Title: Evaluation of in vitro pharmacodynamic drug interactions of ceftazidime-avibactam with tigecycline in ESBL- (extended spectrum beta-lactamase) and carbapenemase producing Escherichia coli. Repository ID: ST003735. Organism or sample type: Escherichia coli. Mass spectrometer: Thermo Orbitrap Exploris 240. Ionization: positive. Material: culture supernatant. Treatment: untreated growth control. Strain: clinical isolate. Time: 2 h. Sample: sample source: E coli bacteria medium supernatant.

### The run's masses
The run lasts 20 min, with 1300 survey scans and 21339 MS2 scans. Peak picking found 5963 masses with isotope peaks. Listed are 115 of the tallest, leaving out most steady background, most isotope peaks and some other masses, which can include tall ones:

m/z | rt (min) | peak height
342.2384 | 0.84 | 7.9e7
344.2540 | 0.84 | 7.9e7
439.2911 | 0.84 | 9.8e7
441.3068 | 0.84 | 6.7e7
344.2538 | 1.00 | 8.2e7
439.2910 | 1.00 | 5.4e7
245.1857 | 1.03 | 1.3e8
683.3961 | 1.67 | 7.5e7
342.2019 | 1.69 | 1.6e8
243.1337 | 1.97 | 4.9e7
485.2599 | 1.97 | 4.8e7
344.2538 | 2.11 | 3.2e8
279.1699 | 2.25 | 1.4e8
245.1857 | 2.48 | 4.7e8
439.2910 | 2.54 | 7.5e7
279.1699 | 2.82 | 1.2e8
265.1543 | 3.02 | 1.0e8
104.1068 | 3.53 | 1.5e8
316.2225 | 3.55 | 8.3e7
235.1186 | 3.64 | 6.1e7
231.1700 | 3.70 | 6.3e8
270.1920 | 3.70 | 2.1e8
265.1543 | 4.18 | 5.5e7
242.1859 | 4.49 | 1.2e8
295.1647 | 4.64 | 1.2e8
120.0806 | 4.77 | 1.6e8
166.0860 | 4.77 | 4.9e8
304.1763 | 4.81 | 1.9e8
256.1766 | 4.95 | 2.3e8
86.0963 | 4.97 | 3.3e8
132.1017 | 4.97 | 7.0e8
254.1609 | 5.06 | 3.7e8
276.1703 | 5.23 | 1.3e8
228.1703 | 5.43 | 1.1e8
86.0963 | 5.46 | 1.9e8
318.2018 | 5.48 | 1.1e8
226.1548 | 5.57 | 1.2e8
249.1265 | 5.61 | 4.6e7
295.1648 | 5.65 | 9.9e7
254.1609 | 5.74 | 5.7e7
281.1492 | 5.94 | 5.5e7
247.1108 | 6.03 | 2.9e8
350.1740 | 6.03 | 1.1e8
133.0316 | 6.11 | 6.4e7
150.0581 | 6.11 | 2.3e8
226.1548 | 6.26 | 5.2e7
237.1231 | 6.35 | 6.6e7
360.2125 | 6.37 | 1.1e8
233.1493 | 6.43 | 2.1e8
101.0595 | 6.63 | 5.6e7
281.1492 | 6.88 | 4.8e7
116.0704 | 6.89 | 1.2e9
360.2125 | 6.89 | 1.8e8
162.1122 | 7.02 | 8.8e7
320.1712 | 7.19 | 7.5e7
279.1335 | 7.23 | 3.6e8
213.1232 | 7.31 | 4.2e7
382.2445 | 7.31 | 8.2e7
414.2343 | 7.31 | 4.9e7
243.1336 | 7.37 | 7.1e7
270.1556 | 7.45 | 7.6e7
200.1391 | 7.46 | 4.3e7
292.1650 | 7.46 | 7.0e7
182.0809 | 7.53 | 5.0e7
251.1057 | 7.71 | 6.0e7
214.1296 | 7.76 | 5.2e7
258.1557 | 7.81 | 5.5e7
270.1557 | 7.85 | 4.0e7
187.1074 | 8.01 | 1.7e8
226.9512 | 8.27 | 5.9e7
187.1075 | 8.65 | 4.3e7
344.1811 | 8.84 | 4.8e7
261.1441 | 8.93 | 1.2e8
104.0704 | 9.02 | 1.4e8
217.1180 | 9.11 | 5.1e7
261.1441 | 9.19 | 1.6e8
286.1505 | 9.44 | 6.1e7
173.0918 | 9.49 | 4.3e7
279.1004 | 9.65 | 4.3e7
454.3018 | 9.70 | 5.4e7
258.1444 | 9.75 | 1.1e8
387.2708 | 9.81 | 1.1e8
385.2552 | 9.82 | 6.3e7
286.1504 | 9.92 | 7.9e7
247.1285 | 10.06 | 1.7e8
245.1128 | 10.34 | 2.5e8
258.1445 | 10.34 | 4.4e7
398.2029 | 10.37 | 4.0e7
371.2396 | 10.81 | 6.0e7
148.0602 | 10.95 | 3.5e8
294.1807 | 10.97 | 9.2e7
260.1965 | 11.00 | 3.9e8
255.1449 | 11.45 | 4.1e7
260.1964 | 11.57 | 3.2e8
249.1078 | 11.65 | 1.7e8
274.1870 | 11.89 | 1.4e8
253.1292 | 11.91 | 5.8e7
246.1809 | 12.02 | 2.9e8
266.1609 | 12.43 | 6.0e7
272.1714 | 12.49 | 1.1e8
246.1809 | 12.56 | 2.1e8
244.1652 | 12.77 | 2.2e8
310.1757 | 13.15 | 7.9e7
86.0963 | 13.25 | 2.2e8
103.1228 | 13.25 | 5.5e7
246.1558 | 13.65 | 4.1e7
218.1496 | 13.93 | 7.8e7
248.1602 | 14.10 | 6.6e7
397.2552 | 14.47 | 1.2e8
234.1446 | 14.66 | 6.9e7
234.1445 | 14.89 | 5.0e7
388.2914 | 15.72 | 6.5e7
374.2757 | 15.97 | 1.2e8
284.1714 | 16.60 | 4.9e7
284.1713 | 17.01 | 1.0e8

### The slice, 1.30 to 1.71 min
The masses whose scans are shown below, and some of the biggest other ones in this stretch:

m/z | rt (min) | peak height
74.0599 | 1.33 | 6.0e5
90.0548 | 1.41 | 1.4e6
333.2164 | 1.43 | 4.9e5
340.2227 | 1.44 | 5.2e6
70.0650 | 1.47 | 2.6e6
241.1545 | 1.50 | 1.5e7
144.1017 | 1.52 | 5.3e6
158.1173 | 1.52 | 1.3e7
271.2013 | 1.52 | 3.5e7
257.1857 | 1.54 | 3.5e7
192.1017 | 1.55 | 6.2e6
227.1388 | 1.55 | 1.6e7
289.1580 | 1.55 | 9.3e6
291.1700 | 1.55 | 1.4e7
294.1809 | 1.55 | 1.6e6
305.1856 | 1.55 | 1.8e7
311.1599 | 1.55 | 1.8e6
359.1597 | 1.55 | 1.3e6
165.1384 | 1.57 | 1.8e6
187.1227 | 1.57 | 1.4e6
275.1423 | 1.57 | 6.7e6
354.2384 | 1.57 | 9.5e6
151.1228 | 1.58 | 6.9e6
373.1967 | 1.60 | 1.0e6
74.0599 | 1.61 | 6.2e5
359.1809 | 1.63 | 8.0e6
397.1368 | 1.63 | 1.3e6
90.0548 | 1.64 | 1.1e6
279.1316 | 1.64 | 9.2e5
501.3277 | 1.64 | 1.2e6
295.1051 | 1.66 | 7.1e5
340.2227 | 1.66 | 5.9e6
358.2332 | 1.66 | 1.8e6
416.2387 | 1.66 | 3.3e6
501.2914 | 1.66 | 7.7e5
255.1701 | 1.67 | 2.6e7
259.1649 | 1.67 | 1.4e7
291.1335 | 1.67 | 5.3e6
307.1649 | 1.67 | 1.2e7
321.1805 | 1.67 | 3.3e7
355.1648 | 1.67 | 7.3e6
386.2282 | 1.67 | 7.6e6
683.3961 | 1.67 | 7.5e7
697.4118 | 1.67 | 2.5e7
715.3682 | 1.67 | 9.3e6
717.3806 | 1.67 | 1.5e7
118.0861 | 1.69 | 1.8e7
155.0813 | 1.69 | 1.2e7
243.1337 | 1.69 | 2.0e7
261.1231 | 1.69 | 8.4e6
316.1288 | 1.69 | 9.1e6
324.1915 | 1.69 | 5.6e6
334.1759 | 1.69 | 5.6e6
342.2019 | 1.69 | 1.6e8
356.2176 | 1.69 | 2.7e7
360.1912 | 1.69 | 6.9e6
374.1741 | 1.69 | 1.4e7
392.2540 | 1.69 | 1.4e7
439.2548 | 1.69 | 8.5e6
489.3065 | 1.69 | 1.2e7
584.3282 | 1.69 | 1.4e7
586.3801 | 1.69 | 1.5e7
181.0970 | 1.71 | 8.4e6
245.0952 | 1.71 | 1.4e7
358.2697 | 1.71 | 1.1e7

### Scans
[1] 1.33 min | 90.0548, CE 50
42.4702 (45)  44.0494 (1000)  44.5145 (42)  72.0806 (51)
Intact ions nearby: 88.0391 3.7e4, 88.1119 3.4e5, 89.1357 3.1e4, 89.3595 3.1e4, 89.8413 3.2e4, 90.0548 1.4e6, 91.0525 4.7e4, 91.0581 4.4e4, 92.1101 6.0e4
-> Tentatively Alanine, CC(N)C(=O)O (C3H7NO2, [M+H]+). Likely class: Carboxylic acids and derivatives.
Fragment ions:
m/z 44.0494 C2H6N+ (CH2O2 lost)
Chance of each structure for C3H7NO2 [M+H]+:
Alanine, CC(N)C(=O)O 0.51
Sarcosine, CNCC(=O)O 0.13
none of these 0.36

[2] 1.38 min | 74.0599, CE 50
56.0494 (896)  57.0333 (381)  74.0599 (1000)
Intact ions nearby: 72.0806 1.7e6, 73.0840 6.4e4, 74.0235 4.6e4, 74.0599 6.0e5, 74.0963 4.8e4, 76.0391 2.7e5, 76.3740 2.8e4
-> Likely formula C3H7NO ([M+H]+, ion C3H8NO+).
Fragment ions:
m/z 74.0599 C3H8NO+ precursor
m/z 57.0333 C3H5O+ (NH3 lost)
m/z 56.0494 C3H6N+ (H2O lost)
Chance of each structure for C3H7NO [M+H]+:
Aminoacetone, CC(=O)CN 0.39
Propanamide, CCC(N)=O 0.09
2-aminoprop-2-en-1-ol, C=C(N)CO 0.03
none of these 0.49

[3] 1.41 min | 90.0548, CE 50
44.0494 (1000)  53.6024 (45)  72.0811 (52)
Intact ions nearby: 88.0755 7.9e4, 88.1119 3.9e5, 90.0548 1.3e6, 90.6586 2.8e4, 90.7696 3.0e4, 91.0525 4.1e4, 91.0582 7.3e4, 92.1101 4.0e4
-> Tentatively Alanine, CC(N)C(=O)O (C3H7NO2, [M+H]+). Likely class: Carboxylic acids and derivatives.
Fragment ions:
m/z 44.0494 C2H6N+ (CH2O2 lost)
Chance of each structure for C3H7NO2 [M+H]+:
Alanine, CC(N)C(=O)O 0.51
Sarcosine, CNCC(=O)O 0.13
none of these 0.36

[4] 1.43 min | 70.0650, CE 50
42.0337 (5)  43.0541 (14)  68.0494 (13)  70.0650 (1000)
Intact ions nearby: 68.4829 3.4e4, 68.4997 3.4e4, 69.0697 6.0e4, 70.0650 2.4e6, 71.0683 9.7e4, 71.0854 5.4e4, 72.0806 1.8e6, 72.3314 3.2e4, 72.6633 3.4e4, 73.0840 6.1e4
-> Likely formula C4H7N ([M+H]+, ion C4H8N+).
Fragment ions:
m/z 70.0650 C4H8N+ precursor
m/z 43.0541 C3H7+ (HCN lost)
m/z 42.0337 C2H4N+ (C2H4 lost)

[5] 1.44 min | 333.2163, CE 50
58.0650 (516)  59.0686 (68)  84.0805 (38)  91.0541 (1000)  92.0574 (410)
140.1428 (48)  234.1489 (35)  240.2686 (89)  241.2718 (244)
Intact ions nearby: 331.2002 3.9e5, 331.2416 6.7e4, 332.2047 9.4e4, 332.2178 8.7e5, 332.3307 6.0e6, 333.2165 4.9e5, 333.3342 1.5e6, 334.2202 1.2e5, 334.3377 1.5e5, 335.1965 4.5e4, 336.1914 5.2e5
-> Tentative composition C19H29N2O3+. The spectrum may be mixed.
Fragment ions:
m/z 140.1428 C9H18N+
m/z 91.0541 C7H7+
m/z 58.0650 C3H8N+

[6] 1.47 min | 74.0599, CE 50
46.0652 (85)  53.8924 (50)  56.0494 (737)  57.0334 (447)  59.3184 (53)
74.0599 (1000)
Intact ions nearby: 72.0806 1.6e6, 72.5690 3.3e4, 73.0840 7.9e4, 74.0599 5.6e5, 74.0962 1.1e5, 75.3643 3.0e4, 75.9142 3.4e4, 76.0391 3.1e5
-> Likely formula C3H7NO ([M+H]+, ion C3H8NO+).
Fragment ions:
m/z 74.0599 C3H8NO+ precursor
m/z 57.0334 C3H5O+ (NH3 lost)
m/z 56.0494 C3H6N+ (H2O lost)
m/z 46.0652 C2H8N+ (CO lost)
Chance of each structure for C3H7NO [M+H]+:
Aminoacetone, CC(=O)CN 0.39
Propanamide, CCC(N)=O 0.09
2-aminoprop-2-en-1-ol, C=C(N)CO 0.03
none of these 0.49

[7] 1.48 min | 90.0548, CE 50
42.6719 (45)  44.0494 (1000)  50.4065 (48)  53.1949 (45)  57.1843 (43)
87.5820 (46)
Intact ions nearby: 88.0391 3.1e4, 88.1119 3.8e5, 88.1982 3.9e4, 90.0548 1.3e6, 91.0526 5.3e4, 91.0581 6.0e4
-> Likely formula C3H7NO2 ([M+H]+, ion C3H8NO2+). A better scan would help confirm this.
Fragment ions:
m/z 44.0494 C2H6N+ (CH2O2 lost)
Chance of each structure for C3H7NO2 [M+H]+:
Alanine, CC(N)C(=O)O 0.31
Sarcosine, CNCC(=O)O 0.04
beta-Alanine, NCCC(=O)O 0.04
none of these 0.61

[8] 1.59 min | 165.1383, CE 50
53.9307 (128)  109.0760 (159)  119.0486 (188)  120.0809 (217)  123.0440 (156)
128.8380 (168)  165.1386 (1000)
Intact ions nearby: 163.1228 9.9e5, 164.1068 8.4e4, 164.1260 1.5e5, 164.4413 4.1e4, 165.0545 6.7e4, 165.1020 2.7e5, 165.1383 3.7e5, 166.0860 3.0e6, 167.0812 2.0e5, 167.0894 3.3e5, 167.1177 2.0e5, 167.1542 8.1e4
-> Tentative composition C10H17N2+.

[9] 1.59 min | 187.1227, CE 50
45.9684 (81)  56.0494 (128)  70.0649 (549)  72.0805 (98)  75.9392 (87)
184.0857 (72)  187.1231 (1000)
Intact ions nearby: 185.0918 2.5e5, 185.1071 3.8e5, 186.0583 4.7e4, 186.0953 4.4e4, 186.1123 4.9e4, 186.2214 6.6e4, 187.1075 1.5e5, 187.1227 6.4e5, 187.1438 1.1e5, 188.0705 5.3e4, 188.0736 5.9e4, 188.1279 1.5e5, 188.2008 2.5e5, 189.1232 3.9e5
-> Likely formula C12H14N2 ([M+H]+, ion C12H15N2+).
Fragment ions:
m/z 187.1231 C12H15N2+ precursor
m/z 72.0805 C4H10N+
m/z 70.0649 C4H8N+
m/z 56.0494 C3H6N+

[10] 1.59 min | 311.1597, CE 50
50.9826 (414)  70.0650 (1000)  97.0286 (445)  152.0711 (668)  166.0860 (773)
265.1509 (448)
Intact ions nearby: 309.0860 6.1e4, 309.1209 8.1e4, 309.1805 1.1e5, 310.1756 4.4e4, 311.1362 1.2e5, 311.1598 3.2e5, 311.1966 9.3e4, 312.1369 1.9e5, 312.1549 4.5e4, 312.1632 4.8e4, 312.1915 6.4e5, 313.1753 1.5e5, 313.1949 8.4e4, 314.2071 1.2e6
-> Likely formula C15H22N2O5 ([M+H]+, ion C15H23N2O5+). Likely class: Carboxylic acids and derivatives.
Fragment ions:
m/z 166.0860 C9H12NO2+
m/z 152.0711 C8H10NO2+
m/z 97.0286 C5H5O2+
m/z 70.0650 C4H8N+

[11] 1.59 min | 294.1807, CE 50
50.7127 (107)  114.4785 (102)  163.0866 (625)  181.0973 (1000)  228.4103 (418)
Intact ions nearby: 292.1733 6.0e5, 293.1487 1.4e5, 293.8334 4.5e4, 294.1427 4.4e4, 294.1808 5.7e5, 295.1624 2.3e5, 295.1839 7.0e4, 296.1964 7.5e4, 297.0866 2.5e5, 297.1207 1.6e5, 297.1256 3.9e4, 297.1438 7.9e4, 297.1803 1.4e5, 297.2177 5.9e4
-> Likely formula C15H23N3O3 ([M+H]+, ion C15H24N3O3+). Likely class: Carboxylic acids and derivatives.
Fragment ions:
m/z 181.0973 C9H13N2O2+
m/z 163.0866 C9H11N2O+

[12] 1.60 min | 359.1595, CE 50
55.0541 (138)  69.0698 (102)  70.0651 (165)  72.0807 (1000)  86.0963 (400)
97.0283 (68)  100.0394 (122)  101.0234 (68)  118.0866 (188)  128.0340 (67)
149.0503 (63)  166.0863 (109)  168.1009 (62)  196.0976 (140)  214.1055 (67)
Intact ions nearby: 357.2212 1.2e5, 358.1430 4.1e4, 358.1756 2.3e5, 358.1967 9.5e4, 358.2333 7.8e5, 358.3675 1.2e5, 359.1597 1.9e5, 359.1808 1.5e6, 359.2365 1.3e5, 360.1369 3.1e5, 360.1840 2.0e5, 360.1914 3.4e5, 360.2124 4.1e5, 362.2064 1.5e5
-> Likely formula C19H22N2O5 ([M+H]+, ion C19H23N2O5+). Likely class: Carboxylic acids and derivatives. A better scan would help confirm this. The spectrum may be mixed.
Fragment ions:
m/z 168.1009 C9H14NO2+
m/z 166.0863 C9H12NO2+
m/z 128.0340 C5H6NO3+
m/z 118.0866 C5H12NO2+
m/z 101.0234 C4H5O3+
m/z 100.0394 C4H6NO2+
m/z 97.0283 C5H5O2+
m/z 86.0963 C5H12N+
m/z 72.0807 C4H10N+
m/z 70.0651 C4H8N+
m/z 69.0698 C5H9+
m/z 55.0541 C4H7+

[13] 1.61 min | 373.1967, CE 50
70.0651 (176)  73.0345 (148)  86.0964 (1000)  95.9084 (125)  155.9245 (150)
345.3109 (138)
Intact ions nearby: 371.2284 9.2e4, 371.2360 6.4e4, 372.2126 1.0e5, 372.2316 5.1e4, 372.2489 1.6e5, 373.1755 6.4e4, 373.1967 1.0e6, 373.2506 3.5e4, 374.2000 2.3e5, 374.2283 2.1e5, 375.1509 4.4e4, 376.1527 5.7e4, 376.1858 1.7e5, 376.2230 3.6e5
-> Likely formula C17H28N2O7 ([M+H]+, ion C17H29N2O7+). Likely class: Carboxylic acids and derivatives. A better scan would help confirm this.
Fragment ions:
m/z 86.0964 C5H12N+
m/z 70.0651 C4H8N+

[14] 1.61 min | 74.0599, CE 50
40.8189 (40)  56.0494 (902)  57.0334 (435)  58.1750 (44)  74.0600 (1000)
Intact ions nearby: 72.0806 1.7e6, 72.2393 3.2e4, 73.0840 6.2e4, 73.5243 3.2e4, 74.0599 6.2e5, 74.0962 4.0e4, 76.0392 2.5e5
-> Likely formula C3H7NO ([M+H]+, ion C3H8NO+).
Fragment ions:
m/z 74.0600 C3H8NO+ precursor
m/z 57.0334 C3H5O+ (NH3 lost)
m/z 56.0494 C3H6N+ (H2O lost)
Chance of each structure for C3H7NO [M+H]+:
Aminoacetone, CC(=O)CN 0.39
Propanamide, CCC(N)=O 0.09
2-aminoprop-2-en-1-ol, C=C(N)CO 0.03
none of these 0.49

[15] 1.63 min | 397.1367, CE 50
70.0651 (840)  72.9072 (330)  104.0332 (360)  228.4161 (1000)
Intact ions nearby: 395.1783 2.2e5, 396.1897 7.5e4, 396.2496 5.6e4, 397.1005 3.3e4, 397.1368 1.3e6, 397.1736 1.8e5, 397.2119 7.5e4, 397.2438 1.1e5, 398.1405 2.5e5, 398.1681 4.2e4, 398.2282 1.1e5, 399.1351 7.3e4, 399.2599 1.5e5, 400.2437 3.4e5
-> Tentative composition C16H26KN2O7+. This ion alone may not settle the call. Some main peaks are unassigned, so the spectrum may be mixed.

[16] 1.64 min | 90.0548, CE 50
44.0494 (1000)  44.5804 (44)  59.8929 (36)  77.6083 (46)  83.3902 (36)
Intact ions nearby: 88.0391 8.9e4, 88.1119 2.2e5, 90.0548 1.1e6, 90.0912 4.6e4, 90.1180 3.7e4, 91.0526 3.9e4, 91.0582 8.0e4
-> Likely formula C3H7NO2 ([M+H]+, ion C3H8NO2+). Likely class: Carboxylic acids and derivatives. A better scan would help confirm this.
Fragment ions:
m/z 44.0494 C2H6N+ (CH2O2 lost)
Chance of each structure for C3H7NO2 [M+H]+:
Alanine, CC(N)C(=O)O 0.46
Sarcosine, CNCC(=O)O 0.12
none of these 0.42

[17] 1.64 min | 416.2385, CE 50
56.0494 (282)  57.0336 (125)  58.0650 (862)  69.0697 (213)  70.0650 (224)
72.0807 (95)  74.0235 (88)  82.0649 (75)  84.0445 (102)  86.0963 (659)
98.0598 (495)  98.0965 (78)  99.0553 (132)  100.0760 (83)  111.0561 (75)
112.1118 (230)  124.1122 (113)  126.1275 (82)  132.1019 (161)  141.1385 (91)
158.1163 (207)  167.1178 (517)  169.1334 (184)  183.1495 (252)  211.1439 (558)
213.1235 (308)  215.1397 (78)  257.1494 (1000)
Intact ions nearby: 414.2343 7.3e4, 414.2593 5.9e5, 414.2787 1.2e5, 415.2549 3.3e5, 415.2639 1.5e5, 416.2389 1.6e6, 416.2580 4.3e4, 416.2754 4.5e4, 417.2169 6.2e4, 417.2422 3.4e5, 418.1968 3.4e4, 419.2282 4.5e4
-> Tentative composition C19H34N3O7+.
Fragment ions:
m/z 257.1494 C12H21N2O4+
m/z 215.1397 C10H19N2O3+
m/z 213.1235 C10H17N2O3+
m/z 211.1439 C11H19N2O2+
m/z 183.1495 C10H19N2O+
m/z 169.1334 C9H17N2O+
m/z 167.1178 C9H15N2O+
m/z 141.1385 C8H17N2+
m/z 132.1019 C6H14NO2+
m/z 126.1275 C8H16N+
m/z 124.1122 C8H14N+
m/z 112.1118 C7H14N+
m/z 111.0561 C5H7N2O+
m/z 100.0760 C5H10NO+
m/z 99.0553 C4H7N2O+
m/z 98.0965 C6H12N+
m/z 98.0598 C5H8NO+
m/z 86.0963 C5H12N+
m/z 84.0445 C4H6NO+
m/z 82.0649 C5H8N+
m/z 74.0235 C2H4NO2+
m/z 72.0807 C4H10N+
m/z 70.0650 C4H8N+
m/z 69.0697 C5H9+
m/z 58.0650 C3H8N+
m/z 57.0336 C3H5O+
m/z 56.0494 C3H6N+

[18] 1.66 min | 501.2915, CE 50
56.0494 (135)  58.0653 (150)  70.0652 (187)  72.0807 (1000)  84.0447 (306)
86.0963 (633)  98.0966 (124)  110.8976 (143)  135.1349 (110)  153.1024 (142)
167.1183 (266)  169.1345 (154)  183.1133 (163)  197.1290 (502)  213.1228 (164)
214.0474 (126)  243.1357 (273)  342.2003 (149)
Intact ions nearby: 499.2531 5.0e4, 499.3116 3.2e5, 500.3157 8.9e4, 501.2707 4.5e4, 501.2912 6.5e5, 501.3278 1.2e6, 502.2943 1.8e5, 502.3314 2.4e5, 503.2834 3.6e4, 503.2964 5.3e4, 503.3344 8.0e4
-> By mass alone: 153.1024 C8H13N2O+, 98.0966 C6H12N+, 86.0963 C5H12N+, 84.0447 C4H6NO+, 72.0807 C4H10N+, 70.0652 C4H8N+, 58.0653 C3H8N+, 56.0494 C3H6N+. Possible markers: 86.0963 (leucine or isoleucine immonium), 84.0447 (glutamate or glutamine fragment), 70.0652 (proline immonium). Formula: undetermined. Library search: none. The spectrum may be mixed.

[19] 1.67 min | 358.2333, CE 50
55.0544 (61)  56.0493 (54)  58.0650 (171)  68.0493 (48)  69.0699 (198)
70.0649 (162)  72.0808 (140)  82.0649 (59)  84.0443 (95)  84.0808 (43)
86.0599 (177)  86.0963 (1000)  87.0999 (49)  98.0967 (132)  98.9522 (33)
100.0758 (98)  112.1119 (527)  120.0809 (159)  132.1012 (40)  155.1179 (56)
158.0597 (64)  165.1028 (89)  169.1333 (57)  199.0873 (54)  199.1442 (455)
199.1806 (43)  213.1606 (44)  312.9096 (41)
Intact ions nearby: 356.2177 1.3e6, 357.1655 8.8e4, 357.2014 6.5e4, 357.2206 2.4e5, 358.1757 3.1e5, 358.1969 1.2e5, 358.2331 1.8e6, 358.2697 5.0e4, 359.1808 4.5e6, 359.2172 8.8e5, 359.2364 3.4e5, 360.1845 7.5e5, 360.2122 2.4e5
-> Likely formula C17H31N3O5 ([M+H]+, ion C17H32N3O5+).
Fragment ions:
m/z 199.1806 C11H23N2O+
m/z 199.1442 C10H19N2O2+
m/z 169.1333 C9H17N2O+
m/z 165.1028 C9H13N2O+
m/z 158.0597 C10H8NO+
m/z 155.1179 C8H15N2O+
m/z 132.1012 C6H14NO2+
m/z 120.0809 C8H10N+
m/z 112.1119 C7H14N+
m/z 100.0758 C5H10NO+
m/z 98.0967 C6H12N+
m/z 86.0963 C5H12N+
m/z 86.0599 C4H8NO+
m/z 84.0808 C5H10N+
m/z 84.0443 C4H6NO+
m/z 82.0649 C5H8N+
m/z 72.0808 C4H10N+
m/z 70.0649 C4H8N+
m/z 69.0699 C5H9+
m/z 68.0493 C4H6N+
m/z 58.0650 C3H8N+
m/z 56.0493 C3H6N+
m/z 55.0544 C4H7+

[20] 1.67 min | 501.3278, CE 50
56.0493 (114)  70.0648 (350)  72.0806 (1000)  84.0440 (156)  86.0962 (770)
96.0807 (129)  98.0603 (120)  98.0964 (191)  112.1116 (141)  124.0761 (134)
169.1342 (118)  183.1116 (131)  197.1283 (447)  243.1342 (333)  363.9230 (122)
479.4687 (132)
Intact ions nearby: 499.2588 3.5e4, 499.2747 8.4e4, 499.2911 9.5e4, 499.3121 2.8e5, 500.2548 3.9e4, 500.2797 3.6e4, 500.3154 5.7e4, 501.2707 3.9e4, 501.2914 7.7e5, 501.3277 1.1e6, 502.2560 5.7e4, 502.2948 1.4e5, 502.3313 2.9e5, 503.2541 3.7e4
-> By mass alone: 112.1116 C7H14N+, 98.0964 C6H12N+, 98.0603 C5H8NO+, 96.0807 C6H10N+, 86.0962 C5H12N+, 84.0440 C4H6NO+, 72.0806 C4H10N+, 70.0648 C4H8N+, 56.0493 C3H6N+. Possible markers: 86.0962 (leucine or isoleucine immonium), 84.0440 (glutamate or glutamine fragment), 70.0648 (proline immonium). Candidate ion formulas, none certain: C24H45N4O7+, score 0.46. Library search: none.

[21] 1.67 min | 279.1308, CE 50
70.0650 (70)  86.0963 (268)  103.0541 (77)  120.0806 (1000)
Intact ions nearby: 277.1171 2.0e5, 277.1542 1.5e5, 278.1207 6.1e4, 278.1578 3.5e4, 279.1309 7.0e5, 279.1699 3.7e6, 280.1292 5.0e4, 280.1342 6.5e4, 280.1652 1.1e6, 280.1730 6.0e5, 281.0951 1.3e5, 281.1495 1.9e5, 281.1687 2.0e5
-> Likely formula C12H20N2O4 ([M+Na]+, ion C12H20N2NaO4+). This ion alone may not settle the call. The spectrum may be mixed.
Fragment ions:
m/z 120.0806 C8H10N+
m/z 103.0541 C8H7+
m/z 86.0963 C5H12N+
m/z 70.0650 C4H8N+

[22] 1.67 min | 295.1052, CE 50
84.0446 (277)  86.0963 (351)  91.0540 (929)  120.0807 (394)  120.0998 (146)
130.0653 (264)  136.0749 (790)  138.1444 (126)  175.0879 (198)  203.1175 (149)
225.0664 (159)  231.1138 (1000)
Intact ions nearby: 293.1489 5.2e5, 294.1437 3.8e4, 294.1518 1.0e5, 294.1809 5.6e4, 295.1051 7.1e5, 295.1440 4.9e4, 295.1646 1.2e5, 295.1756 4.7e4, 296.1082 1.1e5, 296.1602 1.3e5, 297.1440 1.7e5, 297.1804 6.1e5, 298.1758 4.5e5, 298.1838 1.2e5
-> Elutes with scan 21, and together they fit one molecule, C12H20N2O4, as [M+Na]+ there and [M+K]+ here. So this ion is probably C12H20KN2O4+.
Fragment ions:
m/z 203.1175 C12H15N2O+
m/z 175.0879 C10H16K+
m/z 136.0749 C8H10NO+
m/z 130.0653 C9H8N+
m/z 120.0807 C8H10N+
m/z 91.0540 C7H7+
m/z 86.0963 C5H12N+
m/z 84.0446 C4H6NO+

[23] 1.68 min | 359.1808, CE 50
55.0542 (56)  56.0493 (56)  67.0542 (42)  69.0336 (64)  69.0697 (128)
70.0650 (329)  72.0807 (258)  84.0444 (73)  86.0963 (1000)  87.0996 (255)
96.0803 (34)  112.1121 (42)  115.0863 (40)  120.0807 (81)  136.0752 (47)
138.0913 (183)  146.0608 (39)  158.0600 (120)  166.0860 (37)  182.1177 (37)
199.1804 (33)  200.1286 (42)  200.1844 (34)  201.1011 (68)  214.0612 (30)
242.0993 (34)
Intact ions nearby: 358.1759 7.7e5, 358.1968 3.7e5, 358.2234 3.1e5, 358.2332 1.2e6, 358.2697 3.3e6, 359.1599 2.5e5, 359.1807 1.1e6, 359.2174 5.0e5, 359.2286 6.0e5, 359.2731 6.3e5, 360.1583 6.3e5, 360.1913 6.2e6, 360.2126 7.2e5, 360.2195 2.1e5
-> Likely formula C16H26N2O7 ([M+H]+, ion C16H27N2O7+). The spectrum may be mixed.
Fragment ions:
m/z 200.1286 C10H18NO3+
m/z 158.0600 C10H8NO+
m/z 138.0913 C8H12NO+
m/z 136.0752 C8H10NO+
m/z 120.0807 C8H10N+
m/z 115.0863 C5H11N2O+
m/z 112.1121 C7H14N+
m/z 86.0963 C5H12N+
m/z 84.0444 C4H6NO+
m/z 72.0807 C4H10N+
m/z 70.0650 C4H8N+
m/z 69.0697 C5H9+
m/z 69.0336 C4H5O+
m/z 67.0542 C5H7+
m/z 56.0493 C3H6N+
m/z 55.0542 C4H7+

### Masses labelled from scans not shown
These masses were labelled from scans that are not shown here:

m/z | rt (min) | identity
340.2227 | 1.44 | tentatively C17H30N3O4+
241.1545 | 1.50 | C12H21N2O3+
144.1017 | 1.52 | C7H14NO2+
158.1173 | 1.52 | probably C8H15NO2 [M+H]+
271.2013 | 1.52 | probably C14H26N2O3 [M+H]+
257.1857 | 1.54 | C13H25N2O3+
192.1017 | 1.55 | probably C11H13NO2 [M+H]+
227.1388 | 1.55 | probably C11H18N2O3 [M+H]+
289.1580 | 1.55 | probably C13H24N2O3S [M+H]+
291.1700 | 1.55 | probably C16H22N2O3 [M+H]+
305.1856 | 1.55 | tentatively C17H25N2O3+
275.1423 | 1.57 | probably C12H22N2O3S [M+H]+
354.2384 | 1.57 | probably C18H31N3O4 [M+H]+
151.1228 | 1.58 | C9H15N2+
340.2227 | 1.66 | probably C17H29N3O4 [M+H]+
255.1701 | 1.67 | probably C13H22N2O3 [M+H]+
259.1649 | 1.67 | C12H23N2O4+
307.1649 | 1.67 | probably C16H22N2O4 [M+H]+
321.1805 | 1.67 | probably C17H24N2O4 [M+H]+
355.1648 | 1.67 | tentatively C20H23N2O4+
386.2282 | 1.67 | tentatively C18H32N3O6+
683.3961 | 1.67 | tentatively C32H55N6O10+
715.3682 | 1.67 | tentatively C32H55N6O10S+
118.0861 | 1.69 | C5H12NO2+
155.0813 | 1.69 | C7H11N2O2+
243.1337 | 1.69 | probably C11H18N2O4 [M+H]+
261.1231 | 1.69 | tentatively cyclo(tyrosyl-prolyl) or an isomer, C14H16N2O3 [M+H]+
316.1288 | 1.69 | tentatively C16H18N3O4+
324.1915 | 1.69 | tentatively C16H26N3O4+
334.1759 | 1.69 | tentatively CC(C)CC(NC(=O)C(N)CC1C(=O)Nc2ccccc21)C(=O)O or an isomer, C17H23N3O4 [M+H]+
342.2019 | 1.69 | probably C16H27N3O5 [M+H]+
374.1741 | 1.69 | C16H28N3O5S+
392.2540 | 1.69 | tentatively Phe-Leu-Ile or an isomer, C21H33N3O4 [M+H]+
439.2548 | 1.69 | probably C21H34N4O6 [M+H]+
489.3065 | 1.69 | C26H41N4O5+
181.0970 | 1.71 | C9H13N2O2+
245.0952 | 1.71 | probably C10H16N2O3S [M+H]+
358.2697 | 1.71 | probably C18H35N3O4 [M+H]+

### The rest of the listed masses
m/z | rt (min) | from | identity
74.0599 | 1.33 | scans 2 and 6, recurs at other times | probably C3H7NO [M+H]+ (perhaps background, or a peak's tail)
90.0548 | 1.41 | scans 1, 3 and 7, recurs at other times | tentatively Alanine, C3H7NO2 [M+H]+ (perhaps background, or a peak's tail)
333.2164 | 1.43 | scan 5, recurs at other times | tentatively C19H29N2O3+ (the spectrum may be mixed) (perhaps background, or a peak's tail)
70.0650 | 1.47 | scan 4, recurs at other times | probably C4H7N [M+H]+ (perhaps background, or a peak's tail)
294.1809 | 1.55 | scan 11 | probably C15H23N3O3 [M+H]+
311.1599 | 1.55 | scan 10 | probably C15H22N2O5 [M+H]+
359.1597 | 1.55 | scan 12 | probably C19H22N2O5 [M+H]+ (the spectrum may be mixed)
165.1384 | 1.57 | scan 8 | tentatively C10H17N2+
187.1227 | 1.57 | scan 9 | probably C12H14N2 [M+H]+
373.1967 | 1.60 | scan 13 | probably C17H28N2O7 [M+H]+
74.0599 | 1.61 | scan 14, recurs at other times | probably C3H7NO [M+H]+ (perhaps background, or a peak's tail)
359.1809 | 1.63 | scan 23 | probably C16H26N2O7 [M+H]+ (the spectrum may be mixed)
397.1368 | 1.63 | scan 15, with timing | probably [M+K]+ of the molecule that gives 359.1809 (C16H26N2O7)
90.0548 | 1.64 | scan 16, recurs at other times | probably C3H7NO2 [M+H]+ (perhaps background, or a peak's tail)
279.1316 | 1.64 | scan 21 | probably C12H20N2O4 [M+Na]+ (the spectrum may be mixed)
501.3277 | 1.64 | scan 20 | unknown
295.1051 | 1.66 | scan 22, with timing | probably [M+K]+ of the molecule that gives 279.1316 (C12H20N2O4)
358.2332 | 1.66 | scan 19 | probably C17H31N3O5 [M+H]+
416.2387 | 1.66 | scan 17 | tentatively C19H34N3O7+
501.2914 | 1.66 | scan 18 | unknown
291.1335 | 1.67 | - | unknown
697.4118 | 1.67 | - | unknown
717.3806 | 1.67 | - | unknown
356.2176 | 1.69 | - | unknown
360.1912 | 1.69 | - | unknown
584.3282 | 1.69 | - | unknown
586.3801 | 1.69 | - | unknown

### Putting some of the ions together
- At 1.63 min, 2 masses probably come from one molecule, C16H26N2O7: 359.1809 [M+H]+ and 397.1368 [M+K]+.
- At 1.64 min, 2 masses probably come from one molecule, C12H20N2O4: 279.1316 [M+Na]+ and 295.1051 [M+K]+.